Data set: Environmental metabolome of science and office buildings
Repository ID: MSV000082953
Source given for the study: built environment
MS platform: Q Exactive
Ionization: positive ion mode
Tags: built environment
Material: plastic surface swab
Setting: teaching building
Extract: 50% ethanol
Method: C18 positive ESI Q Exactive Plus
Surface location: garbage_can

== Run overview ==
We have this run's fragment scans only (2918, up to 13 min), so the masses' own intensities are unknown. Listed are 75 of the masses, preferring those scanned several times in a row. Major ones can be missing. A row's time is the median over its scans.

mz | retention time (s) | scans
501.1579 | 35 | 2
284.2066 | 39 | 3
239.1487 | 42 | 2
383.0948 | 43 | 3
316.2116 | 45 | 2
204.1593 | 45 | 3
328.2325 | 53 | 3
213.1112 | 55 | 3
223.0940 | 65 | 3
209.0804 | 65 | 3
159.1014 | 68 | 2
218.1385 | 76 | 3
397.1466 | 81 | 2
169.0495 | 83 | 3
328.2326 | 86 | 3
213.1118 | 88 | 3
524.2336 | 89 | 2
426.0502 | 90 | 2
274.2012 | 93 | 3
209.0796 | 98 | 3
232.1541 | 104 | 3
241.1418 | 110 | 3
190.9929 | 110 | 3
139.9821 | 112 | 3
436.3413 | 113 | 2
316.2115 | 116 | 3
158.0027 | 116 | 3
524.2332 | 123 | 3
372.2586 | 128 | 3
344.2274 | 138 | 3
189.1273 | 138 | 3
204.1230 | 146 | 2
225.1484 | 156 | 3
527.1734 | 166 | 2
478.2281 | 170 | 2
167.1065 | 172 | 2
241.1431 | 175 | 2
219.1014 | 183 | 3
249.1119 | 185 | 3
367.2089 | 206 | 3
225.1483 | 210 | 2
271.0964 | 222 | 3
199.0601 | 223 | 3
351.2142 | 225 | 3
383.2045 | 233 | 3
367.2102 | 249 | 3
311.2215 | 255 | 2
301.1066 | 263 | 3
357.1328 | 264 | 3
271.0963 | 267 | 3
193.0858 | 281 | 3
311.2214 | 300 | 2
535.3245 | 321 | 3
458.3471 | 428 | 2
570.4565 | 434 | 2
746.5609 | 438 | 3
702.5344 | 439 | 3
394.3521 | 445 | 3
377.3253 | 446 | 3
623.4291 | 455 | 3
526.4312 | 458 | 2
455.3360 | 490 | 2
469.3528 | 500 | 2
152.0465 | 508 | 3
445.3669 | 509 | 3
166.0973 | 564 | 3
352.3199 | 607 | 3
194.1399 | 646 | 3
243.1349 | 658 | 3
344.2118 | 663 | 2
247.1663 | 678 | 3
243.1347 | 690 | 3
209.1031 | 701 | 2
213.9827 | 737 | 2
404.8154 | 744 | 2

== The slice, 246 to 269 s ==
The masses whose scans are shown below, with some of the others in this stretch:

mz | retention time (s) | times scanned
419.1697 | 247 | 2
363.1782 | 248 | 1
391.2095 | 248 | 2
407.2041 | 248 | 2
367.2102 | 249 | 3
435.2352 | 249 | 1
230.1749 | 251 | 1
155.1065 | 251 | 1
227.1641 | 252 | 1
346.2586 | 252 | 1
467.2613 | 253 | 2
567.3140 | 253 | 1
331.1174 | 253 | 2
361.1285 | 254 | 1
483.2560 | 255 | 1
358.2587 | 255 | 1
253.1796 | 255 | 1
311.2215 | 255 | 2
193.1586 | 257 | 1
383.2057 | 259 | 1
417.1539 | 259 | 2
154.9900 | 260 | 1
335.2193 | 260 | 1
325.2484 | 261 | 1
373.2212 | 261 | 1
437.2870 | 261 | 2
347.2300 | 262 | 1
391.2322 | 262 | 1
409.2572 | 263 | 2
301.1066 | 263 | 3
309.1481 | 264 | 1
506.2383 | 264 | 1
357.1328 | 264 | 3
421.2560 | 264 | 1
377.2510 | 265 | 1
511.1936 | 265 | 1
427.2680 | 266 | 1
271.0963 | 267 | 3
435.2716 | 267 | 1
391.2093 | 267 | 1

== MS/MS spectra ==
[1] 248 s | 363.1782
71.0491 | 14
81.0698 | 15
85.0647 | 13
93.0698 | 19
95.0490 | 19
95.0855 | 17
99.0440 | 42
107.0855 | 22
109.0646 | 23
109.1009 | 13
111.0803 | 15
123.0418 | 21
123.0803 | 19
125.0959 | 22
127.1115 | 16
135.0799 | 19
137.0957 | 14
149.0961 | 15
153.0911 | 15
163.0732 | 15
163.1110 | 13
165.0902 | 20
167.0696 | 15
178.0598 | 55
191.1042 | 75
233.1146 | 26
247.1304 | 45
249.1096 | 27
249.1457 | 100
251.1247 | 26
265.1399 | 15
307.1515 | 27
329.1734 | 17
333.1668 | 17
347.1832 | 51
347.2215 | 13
Ion formula probably C18H28NaO6+. This ion alone may not settle the call. Confidence 0.68.
Peak formulas, by exact mass:
71.0491 C4H7O+
81.0698 C6H9+
85.0647 C5H9O+
93.0698 C7H9+
95.0490 C6H7O+
95.0855 C7H11+
99.0440 C5H7O2+
107.0855 C8H11+
109.0646 C7H9O+
109.1009 C8H13+
111.0803 C7H11O+
123.0418 C5H8NaO2+
123.0803 C8H11O+
127.1115 C8H15O+
135.0799 C9H11O+
137.0957 C9H13O+
149.0961 C10H13O+
153.0911 C9H13O2+
163.0732 C8H12NaO2+
163.1110 C11H15O+
165.0902 C10H13O2+
167.0696 C9H11O3+
191.1042 C10H16NaO2+
233.1146 C12H18NaO3+
247.1304 C13H20NaO3+
249.1096 C12H18NaO4+
249.1457 C13H22NaO3+
251.1247 C12H20NaO4+
265.1399 C13H22NaO4+ loss of C5H6O2
307.1515 C15H24NaO5+ loss of C3H4O
333.1668 C17H26NaO5+ loss of CH2O

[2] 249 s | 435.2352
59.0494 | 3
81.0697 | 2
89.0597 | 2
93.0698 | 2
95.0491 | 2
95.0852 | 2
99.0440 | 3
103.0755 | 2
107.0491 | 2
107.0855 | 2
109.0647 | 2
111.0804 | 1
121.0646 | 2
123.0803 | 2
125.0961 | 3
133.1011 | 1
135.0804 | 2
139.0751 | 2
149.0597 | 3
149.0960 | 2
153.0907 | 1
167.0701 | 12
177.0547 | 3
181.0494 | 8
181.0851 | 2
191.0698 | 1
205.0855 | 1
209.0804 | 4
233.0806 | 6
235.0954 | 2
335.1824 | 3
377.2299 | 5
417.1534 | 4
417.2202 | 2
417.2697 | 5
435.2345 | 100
Ion formula probably C22H36NaO7+. Confidence 0.56.
Peak formulas, by exact mass:
59.0494 C3H7O+
81.0697 C6H9+
89.0597 C4H9O2+
93.0698 C7H9+
95.0491 C6H7O+
95.0852 C7H11+
99.0440 C5H7O2+
103.0755 C5H11O2+
107.0491 C7H7O+
107.0855 C8H11+
109.0647 C7H9O+
111.0804 C7H11O+
121.0646 C8H9O+
123.0803 C8H11O+
133.1011 C10H13+
135.0804 C9H11O+
139.0751 C8H11O2+
149.0597 C9H9O2+
149.0960 C10H13O+
153.0907 C9H13O2+
167.0701 C9H11O3+
177.0547 C10H9O3+
181.0494 C9H9O4+
181.0851 C10H13O3+
191.0698 C11H11O3+
205.0855 C12H13O3+
209.0804 C11H13O4+
233.0806 C13H13O4+
235.0954 C13H15O4+
335.1824 C17H28NaO5+
377.2299 C20H34NaO5+ loss of C2H2O2
435.2345 C22H36NaO7+ precursor

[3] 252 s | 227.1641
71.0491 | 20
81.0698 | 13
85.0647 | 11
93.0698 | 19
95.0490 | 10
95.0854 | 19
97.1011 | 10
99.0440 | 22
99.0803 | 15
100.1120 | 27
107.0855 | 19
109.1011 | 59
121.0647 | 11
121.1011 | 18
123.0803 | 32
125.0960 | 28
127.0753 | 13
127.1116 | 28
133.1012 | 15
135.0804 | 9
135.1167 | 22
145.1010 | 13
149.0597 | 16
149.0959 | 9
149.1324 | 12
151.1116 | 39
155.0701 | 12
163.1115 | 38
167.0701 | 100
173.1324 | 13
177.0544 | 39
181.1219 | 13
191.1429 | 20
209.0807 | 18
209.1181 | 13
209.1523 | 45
Likely formula C13H22O3 ([M+H]+, ion C13H23O3+). Confidence 0.97.
Peak formulas, by exact mass:
71.0491 C4H7O+
81.0698 C6H9+
85.0647 C5H9O+
93.0698 C7H9+
95.0490 C6H7O+
95.0854 C7H11+
97.1011 C7H13+
99.0440 C5H7O2+
99.0803 C6H11O+
107.0855 C8H11+
109.1011 C8H13+
121.0647 C8H9O+
121.1011 C9H13+
123.0803 C8H11O+
127.0753 C7H11O2+
127.1116 C8H15O+
133.1012 C10H13+
135.1167 C10H15+ loss of C3H8O3
145.1010 C11H13+
149.0959 C10H13O+
149.1324 C11H17+ loss of C2H6O3
151.1116 C10H15O+ loss of C3H8O2
155.0701 C8H11O3+ loss of C5H12
163.1115 C11H15O+
173.1324 C13H17+ loss of 3 H2O
181.1219 C11H17O2+ loss of C2H6O
191.1429 C13H19O+ loss of 2 H2O

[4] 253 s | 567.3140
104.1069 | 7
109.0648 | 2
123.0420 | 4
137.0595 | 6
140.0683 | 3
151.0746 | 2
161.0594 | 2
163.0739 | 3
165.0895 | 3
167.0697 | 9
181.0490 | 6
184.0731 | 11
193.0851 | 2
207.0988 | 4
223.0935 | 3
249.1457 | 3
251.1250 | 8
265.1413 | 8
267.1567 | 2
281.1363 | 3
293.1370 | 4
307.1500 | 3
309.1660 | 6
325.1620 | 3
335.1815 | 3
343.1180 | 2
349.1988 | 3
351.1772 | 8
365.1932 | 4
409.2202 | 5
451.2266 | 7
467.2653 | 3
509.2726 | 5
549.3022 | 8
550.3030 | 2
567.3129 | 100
Precursor loses H2O to 549.3022. By mass alone: 109.0648 C7H9O+, 104.1069 C5H14NO+. Often a marker: 104.1069 (choline); isomers are possible.

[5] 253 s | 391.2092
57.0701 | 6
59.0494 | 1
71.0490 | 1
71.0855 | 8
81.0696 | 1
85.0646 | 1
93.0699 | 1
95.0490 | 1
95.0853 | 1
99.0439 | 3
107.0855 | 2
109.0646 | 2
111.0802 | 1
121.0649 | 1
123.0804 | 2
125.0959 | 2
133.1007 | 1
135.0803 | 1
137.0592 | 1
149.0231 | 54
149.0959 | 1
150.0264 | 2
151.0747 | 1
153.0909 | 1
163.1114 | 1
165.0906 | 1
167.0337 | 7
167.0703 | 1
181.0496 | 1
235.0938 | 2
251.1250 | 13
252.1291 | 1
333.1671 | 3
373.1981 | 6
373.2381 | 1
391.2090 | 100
Likely formula C20H32O6 ([M+Na]+, ion C20H32NaO6+). Confidence 0.81.
Peak formulas, by exact mass:
57.0701 C4H9+
71.0855 C5H11+
99.0439 C5H7O2+
149.0231 C8H5O3+
167.0337 C8H7O4+
251.1250 C12H20NaO4+
333.1671 C17H26NaO5+ loss of C3H6O
373.1981 C20H30NaO5+ loss of H2O
391.2090 C20H32NaO6+ precursor

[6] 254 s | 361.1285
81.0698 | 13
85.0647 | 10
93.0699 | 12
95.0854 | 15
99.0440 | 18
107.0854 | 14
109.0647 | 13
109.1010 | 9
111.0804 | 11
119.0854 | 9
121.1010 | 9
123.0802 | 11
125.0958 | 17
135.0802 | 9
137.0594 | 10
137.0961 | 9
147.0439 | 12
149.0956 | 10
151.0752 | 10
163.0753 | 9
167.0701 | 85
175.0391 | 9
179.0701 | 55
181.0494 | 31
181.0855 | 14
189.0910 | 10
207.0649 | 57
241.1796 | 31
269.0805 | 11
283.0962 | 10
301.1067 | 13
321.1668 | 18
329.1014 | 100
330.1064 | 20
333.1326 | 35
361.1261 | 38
Likely formula C19H20O7 ([M+H]+, ion C19H21O7+). Confidence 0.75.
Peak formulas, by exact mass:
81.0698 C6H9+
85.0647 C5H9O+
93.0699 C7H9+
95.0854 C7H11+
99.0440 C5H7O2+
107.0854 C8H11+
109.0647 C7H9O+
109.1010 C8H13+
111.0804 C7H11O+
119.0854 C9H11+
121.1010 C9H13+
123.0802 C8H11O+
135.0802 C9H11O+
137.0594 C8H9O2+
137.0961 C9H13O+
147.0439 C9H7O2+
149.0956 C10H13O+
151.0752 C9H11O2+
163.0753 C10H11O2+
167.0701 C9H11O3+
175.0391 C10H7O3+
179.0701 C10H11O3+
181.0494 C9H9O4+
181.0855 C10H13O3+
189.0910 C12H13O2+
207.0649 C11H11O4+
269.0805 C16H13O4+ loss of C3H8O3
283.0962 C17H15O4+ loss of C2H6O3
301.1067 C17H17O5+ loss of C2H4O2
329.1014 C18H17O6+ loss of CH4O
333.1326 C18H21O6+ loss of CO
361.1261 C19H21O7+ precursor

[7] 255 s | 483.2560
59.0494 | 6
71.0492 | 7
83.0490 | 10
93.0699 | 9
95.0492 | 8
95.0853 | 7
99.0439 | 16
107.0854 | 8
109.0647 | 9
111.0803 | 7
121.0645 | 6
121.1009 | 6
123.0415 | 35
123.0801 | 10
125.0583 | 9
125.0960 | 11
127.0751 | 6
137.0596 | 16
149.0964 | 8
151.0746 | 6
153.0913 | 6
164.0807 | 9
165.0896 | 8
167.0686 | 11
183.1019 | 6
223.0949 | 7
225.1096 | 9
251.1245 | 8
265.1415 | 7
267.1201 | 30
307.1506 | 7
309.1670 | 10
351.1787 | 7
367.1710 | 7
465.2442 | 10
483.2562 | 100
Ion formula probably C23H40NaO9+. This ion alone may not settle the call. Confidence 0.75.
Peak formulas, by exact mass:
59.0494 C3H7O+
71.0492 C4H7O+
83.0490 C5H7O+
93.0699 C7H9+
95.0492 C6H7O+
95.0853 C7H11+
99.0439 C5H7O2+
107.0854 C8H11+
109.0647 C7H9O+
111.0803 C7H11O+
121.0645 C8H9O+
121.1009 C9H13+
123.0415 C5H8NaO2+
123.0801 C8H11O+
127.0751 C7H11O2+
137.0596 C8H9O2+
149.0964 C10H13O+
151.0746 C9H11O2+
153.0913 C9H13O2+
167.0686 C7H12NaO3+
183.1019 C10H15O3+
223.0949 C10H16NaO4+
225.1096 C10H18NaO4+
251.1245 C12H20NaO4+
265.1415 C13H22NaO4+
267.1201 C12H20NaO5+
307.1506 C15H24NaO5+
309.1670 C15H26NaO5+
351.1787 C17H28NaO6+
367.1710 C17H28NaO7+
465.2442 C23H38NaO8+ loss of H2O
483.2562 C23H40NaO9+ precursor

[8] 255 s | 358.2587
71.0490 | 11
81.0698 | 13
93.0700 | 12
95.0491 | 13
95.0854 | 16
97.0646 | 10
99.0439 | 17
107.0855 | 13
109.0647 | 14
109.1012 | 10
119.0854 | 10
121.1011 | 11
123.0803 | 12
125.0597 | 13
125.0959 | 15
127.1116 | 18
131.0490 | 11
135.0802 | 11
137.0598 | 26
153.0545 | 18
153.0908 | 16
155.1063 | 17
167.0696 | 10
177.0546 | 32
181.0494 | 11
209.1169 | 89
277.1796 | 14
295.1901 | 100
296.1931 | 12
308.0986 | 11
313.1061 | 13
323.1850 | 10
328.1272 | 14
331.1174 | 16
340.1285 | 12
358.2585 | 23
Likely formula C19H32O5 ([M+NH4]+, ion C19H36NO5+). This scan alone may not settle the call. Confidence 0.88.
Peak formulas, by exact mass:
71.0490 C4H7O+
81.0698 C6H9+
93.0700 C7H9+
95.0491 C6H7O+
95.0854 C7H11+
97.0646 C6H9O+
99.0439 C5H7O2+
107.0855 C8H11+
109.0647 C7H9O+
109.1012 C8H13+
119.0854 C9H11+
121.1011 C9H13+
123.0803 C8H11O+
125.0597 C7H9O2+
127.1116 C8H15O+
131.0490 C9H7O+
135.0802 C9H11O+
137.0598 C8H9O2+
153.0545 C8H9O3+
153.0908 C9H13O2+
155.1063 C9H15O2+
167.0696 C9H11O3+
177.0546 C10H9O3+
181.0494 C9H9O4+
277.1796 C17H25O3+
295.1901 C17H27O4+
358.2585 C19H36NO5+ precursor

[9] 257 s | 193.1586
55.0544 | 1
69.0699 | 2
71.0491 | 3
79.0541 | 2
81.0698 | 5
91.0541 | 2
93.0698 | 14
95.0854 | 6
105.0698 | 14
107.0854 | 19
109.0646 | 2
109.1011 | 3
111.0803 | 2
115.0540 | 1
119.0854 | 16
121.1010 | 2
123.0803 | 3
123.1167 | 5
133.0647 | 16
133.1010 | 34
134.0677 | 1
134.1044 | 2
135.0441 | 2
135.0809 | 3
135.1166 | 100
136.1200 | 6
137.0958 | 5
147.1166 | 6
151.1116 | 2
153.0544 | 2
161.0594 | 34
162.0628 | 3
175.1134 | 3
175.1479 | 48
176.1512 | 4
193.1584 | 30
Likely formula C13H20O ([M+H]+, ion C13H21O+). Confidence 0.80.
Peak formulas, by exact mass:
81.0698 C6H9+
93.0698 C7H9+
95.0854 C7H11+ loss of C6H10O
105.0698 C8H9+ loss of C5H12O
107.0854 C8H11+ loss of C5H10O
119.0854 C9H11+ loss of C4H10O
123.1167 C9H15+ loss of C4H6O
133.1010 C10H13+ loss of C3H8O
135.1166 C10H15+ loss of C3H6O
137.0958 C9H13O+ loss of C4H8
147.1166 C11H15+ loss of C2H6O
175.1479 C13H19+ loss of H2O
193.1584 C13H21O+ precursor

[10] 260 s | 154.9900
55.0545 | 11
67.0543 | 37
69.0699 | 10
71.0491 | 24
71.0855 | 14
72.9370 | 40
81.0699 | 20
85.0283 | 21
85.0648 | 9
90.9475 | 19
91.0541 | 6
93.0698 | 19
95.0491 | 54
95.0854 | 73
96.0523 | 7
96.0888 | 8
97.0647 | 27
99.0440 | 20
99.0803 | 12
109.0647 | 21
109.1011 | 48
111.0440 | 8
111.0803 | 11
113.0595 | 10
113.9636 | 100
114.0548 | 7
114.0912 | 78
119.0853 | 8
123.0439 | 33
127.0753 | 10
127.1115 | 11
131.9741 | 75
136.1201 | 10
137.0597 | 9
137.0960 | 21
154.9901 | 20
Reads as iron adduct ion (FeC4H7N2O+). This scan alone may not settle the call. Confidence 0.91.

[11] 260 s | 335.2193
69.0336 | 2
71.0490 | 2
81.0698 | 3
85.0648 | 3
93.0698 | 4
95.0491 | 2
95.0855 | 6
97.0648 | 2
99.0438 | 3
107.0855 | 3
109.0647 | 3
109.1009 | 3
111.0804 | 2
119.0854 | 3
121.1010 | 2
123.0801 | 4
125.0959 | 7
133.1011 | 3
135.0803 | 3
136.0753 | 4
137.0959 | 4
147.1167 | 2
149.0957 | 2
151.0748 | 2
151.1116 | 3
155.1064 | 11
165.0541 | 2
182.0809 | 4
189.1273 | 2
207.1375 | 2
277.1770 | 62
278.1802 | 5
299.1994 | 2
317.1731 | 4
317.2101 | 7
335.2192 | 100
Ion formula probably C18H32NaO4+. This spectrum alone may not be enough to confirm it. Confidence 0.65.
Peak formulas, by exact mass:
81.0698 C6H9+
85.0648 C5H9O+
93.0698 C7H9+
95.0855 C7H11+
99.0438 C5H7O2+
107.0855 C8H11+
109.0647 C7H9O+
109.1009 C8H13+
119.0854 C9H11+
123.0801 C8H11O+
133.1011 C10H13+
135.0803 C9H11O+
137.0959 C9H13O+
151.1116 C10H15O+
155.1064 C9H15O2+
277.1770 C15H26NaO3+ loss of C3H6O
335.2192 C18H32NaO4+ precursor

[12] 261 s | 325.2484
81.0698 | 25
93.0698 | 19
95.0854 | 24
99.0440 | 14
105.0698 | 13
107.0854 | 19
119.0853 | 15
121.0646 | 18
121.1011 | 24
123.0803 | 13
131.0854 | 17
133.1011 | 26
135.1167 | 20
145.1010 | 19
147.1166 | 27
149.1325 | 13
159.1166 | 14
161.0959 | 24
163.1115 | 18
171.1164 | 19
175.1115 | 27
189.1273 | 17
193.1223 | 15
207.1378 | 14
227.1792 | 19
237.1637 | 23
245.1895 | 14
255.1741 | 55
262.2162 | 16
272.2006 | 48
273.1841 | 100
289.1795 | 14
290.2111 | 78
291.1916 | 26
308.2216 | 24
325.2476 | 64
Ion formula probably C18H33N2O3+. This spectrum alone may not be enough to confirm it. Confidence 0.68.
Peak formulas, by exact mass:
81.0698 C6H9+
93.0698 C7H9+
95.0854 C7H11+
99.0440 C5H7O2+
105.0698 C8H9+
107.0854 C8H11+
119.0853 C9H11+
121.0646 C8H9O+
121.1011 C9H13+
123.0803 C8H11O+
131.0854 C10H11+
133.1011 C10H13+
135.1167 C10H15+
145.1010 C11H13+
147.1166 C11H15+
149.1325 C11H17+
159.1166 C12H15+
161.0959 C11H13O+
163.1115 C11H15O+
171.1164 C13H15+
175.1115 C12H15O+
193.1223 C12H17O2+
207.1378 C13H19O2+
227.1792 C17H23+
245.1895 C17H25O+
262.2162 C17H28NO+ loss of CH5NO2
272.2006 C18H26NO+ loss of 2 H2O + NH3
290.2111 C18H28NO2+ loss of H2O + NH3
308.2216 C18H30NO3+ loss of NH3
325.2476 C18H33N2O3+ precursor

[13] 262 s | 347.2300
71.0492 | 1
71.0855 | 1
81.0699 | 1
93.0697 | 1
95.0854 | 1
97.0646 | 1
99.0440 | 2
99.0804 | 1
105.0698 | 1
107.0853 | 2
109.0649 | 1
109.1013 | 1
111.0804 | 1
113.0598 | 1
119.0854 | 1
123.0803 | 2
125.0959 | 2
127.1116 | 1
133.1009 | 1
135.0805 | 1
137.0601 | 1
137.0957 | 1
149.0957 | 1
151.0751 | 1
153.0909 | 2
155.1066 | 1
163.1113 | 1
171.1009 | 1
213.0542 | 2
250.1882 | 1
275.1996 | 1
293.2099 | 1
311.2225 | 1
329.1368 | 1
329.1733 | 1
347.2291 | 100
By mass alone: 163.1113 C11H15O+, 155.1066 C9H15O2+, 149.0957 C10H13O+, 137.0957 C9H13O+, 137.0601 C8H9O2+, 135.0805 C9H11O+, 133.1009 C10H13+, 127.1116 C8H15O+, 123.0803 C8H11O+, 119.0854 C9H11+, 113.0598 C6H9O2+, 111.0804 C7H11O+, 109.1013 C8H13+, 109.0649 C7H9O+, 107.0853 C8H11+, 105.0698 C8H9+, 99.0804 C6H11O+, 99.0440 C5H7O2+, 97.0646 C6H9O+, 95.0854 C7H11+, 93.0697 C7H9+, 81.0699 C6H9+, 71.0855 C5H11+, 71.0492 C4H7O+.

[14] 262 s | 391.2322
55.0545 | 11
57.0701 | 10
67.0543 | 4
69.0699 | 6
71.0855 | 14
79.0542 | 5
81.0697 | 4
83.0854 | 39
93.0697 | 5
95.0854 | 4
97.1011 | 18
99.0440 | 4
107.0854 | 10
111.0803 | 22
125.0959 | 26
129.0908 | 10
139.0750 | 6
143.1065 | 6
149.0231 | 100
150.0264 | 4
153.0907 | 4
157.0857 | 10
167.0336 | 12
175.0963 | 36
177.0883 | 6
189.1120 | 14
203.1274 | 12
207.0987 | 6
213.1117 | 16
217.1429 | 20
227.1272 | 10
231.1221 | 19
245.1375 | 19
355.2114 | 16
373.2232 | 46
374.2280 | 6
Ion formula probably C19H35O8+.
Peak formulas, by exact mass:
55.0545 C4H7+
57.0701 C4H9+
67.0543 C5H7+
69.0699 C5H9+
71.0855 C5H11+
79.0542 C6H7+
81.0697 C6H9+
83.0854 C6H11+
93.0697 C7H9+
95.0854 C7H11+
97.1011 C7H13+
99.0440 C5H7O2+
107.0854 C8H11+
111.0803 C7H11O+
129.0908 C7H13O2+
139.0750 C8H11O2+
143.1065 C8H15O2+
149.0231 C8H5O3+
157.0857 C8H13O3+
167.0336 C8H7O4+
175.0963 C8H15O4+
189.1120 C9H17O4+
203.1274 C10H19O4+
213.1117 C11H17O4+
217.1429 C11H21O4+
227.1272 C12H19O4+
231.1221 C11H19O5+
245.1375 C12H21O5+
355.2114 C19H31O6+ loss of 2 H2O
373.2232 C19H33O7+ loss of H2O

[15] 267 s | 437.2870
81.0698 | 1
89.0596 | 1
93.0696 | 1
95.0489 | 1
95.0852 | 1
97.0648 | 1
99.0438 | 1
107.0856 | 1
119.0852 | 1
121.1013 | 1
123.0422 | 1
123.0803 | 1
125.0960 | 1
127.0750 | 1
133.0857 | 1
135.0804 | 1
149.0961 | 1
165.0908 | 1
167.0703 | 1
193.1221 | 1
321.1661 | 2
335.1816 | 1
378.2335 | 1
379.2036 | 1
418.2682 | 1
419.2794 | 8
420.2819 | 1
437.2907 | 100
By mass alone: 167.0703 C9H11O3+, 149.0961 C10H13O+, 135.0804 C9H11O+, 133.0857 C6H13O3+, 127.0750 C7H11O2+, 123.0803 C8H11O+, 121.1013 C9H13+, 119.0852 C9H11+, 107.0856 C8H11+, 99.0438 C5H7O2+, 97.0648 C6H9O+, 95.0852 C7H11+, 95.0489 C6H7O+, 93.0696 C7H9+, 89.0596 C4H9O2+, 81.0698 C6H9+.

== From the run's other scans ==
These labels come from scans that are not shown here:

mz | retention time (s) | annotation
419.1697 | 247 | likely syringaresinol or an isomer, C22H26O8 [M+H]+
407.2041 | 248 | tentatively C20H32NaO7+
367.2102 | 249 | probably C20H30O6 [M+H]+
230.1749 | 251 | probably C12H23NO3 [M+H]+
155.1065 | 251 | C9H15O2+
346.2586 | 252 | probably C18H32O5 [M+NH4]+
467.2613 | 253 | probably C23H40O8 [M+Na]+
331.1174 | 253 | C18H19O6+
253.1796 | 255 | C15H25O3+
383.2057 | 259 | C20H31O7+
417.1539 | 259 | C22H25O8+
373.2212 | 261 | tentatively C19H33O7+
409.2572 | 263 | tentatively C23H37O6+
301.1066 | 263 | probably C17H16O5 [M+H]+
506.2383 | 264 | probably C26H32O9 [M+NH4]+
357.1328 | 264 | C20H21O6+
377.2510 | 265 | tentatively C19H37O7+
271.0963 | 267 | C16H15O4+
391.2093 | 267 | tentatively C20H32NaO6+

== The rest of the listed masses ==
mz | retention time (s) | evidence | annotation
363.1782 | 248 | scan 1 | tentatively C18H28NaO6+
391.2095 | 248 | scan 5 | probably C20H32O6 [M+Na]+
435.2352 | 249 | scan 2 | tentatively C22H36NaO7+
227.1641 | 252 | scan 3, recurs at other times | probably C13H22O3 [M+H]+ (perhaps background, or a peak's tail)
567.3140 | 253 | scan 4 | unknown
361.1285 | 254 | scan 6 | probably C19H20O7 [M+H]+
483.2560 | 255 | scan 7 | tentatively C23H40NaO9+
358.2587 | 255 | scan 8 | probably C19H32O5 [M+NH4]+
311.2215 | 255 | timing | probably [M+H-H2O]+ of the molecule that gives 346.2586 (C18H32O5)
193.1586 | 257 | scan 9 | probably C13H20O [M+H]+
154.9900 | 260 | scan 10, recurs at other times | probably an iron adduct ion (perhaps background, or a peak's tail)
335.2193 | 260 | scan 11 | tentatively C18H32NaO4+
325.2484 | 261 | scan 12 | tentatively C18H33N2O3+
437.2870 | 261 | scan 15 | unknown
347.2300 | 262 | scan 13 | unknown
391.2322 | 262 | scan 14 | tentatively C19H35O8+
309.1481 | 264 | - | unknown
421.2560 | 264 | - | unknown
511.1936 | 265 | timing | probably [M+Na]+ of the molecule that gives 506.2383 (C26H32O9)
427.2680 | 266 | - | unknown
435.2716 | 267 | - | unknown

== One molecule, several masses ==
- At 252 s, 2 masses probably come from one molecule, C18H32O5: 346.2586 [M+NH4]+ and 311.2215 [M+H-H2O]+.
- At 264 s, 2 masses probably come from one molecule, C26H32O9: 506.2383 [M+NH4]+ and 511.1936 [M+Na]+.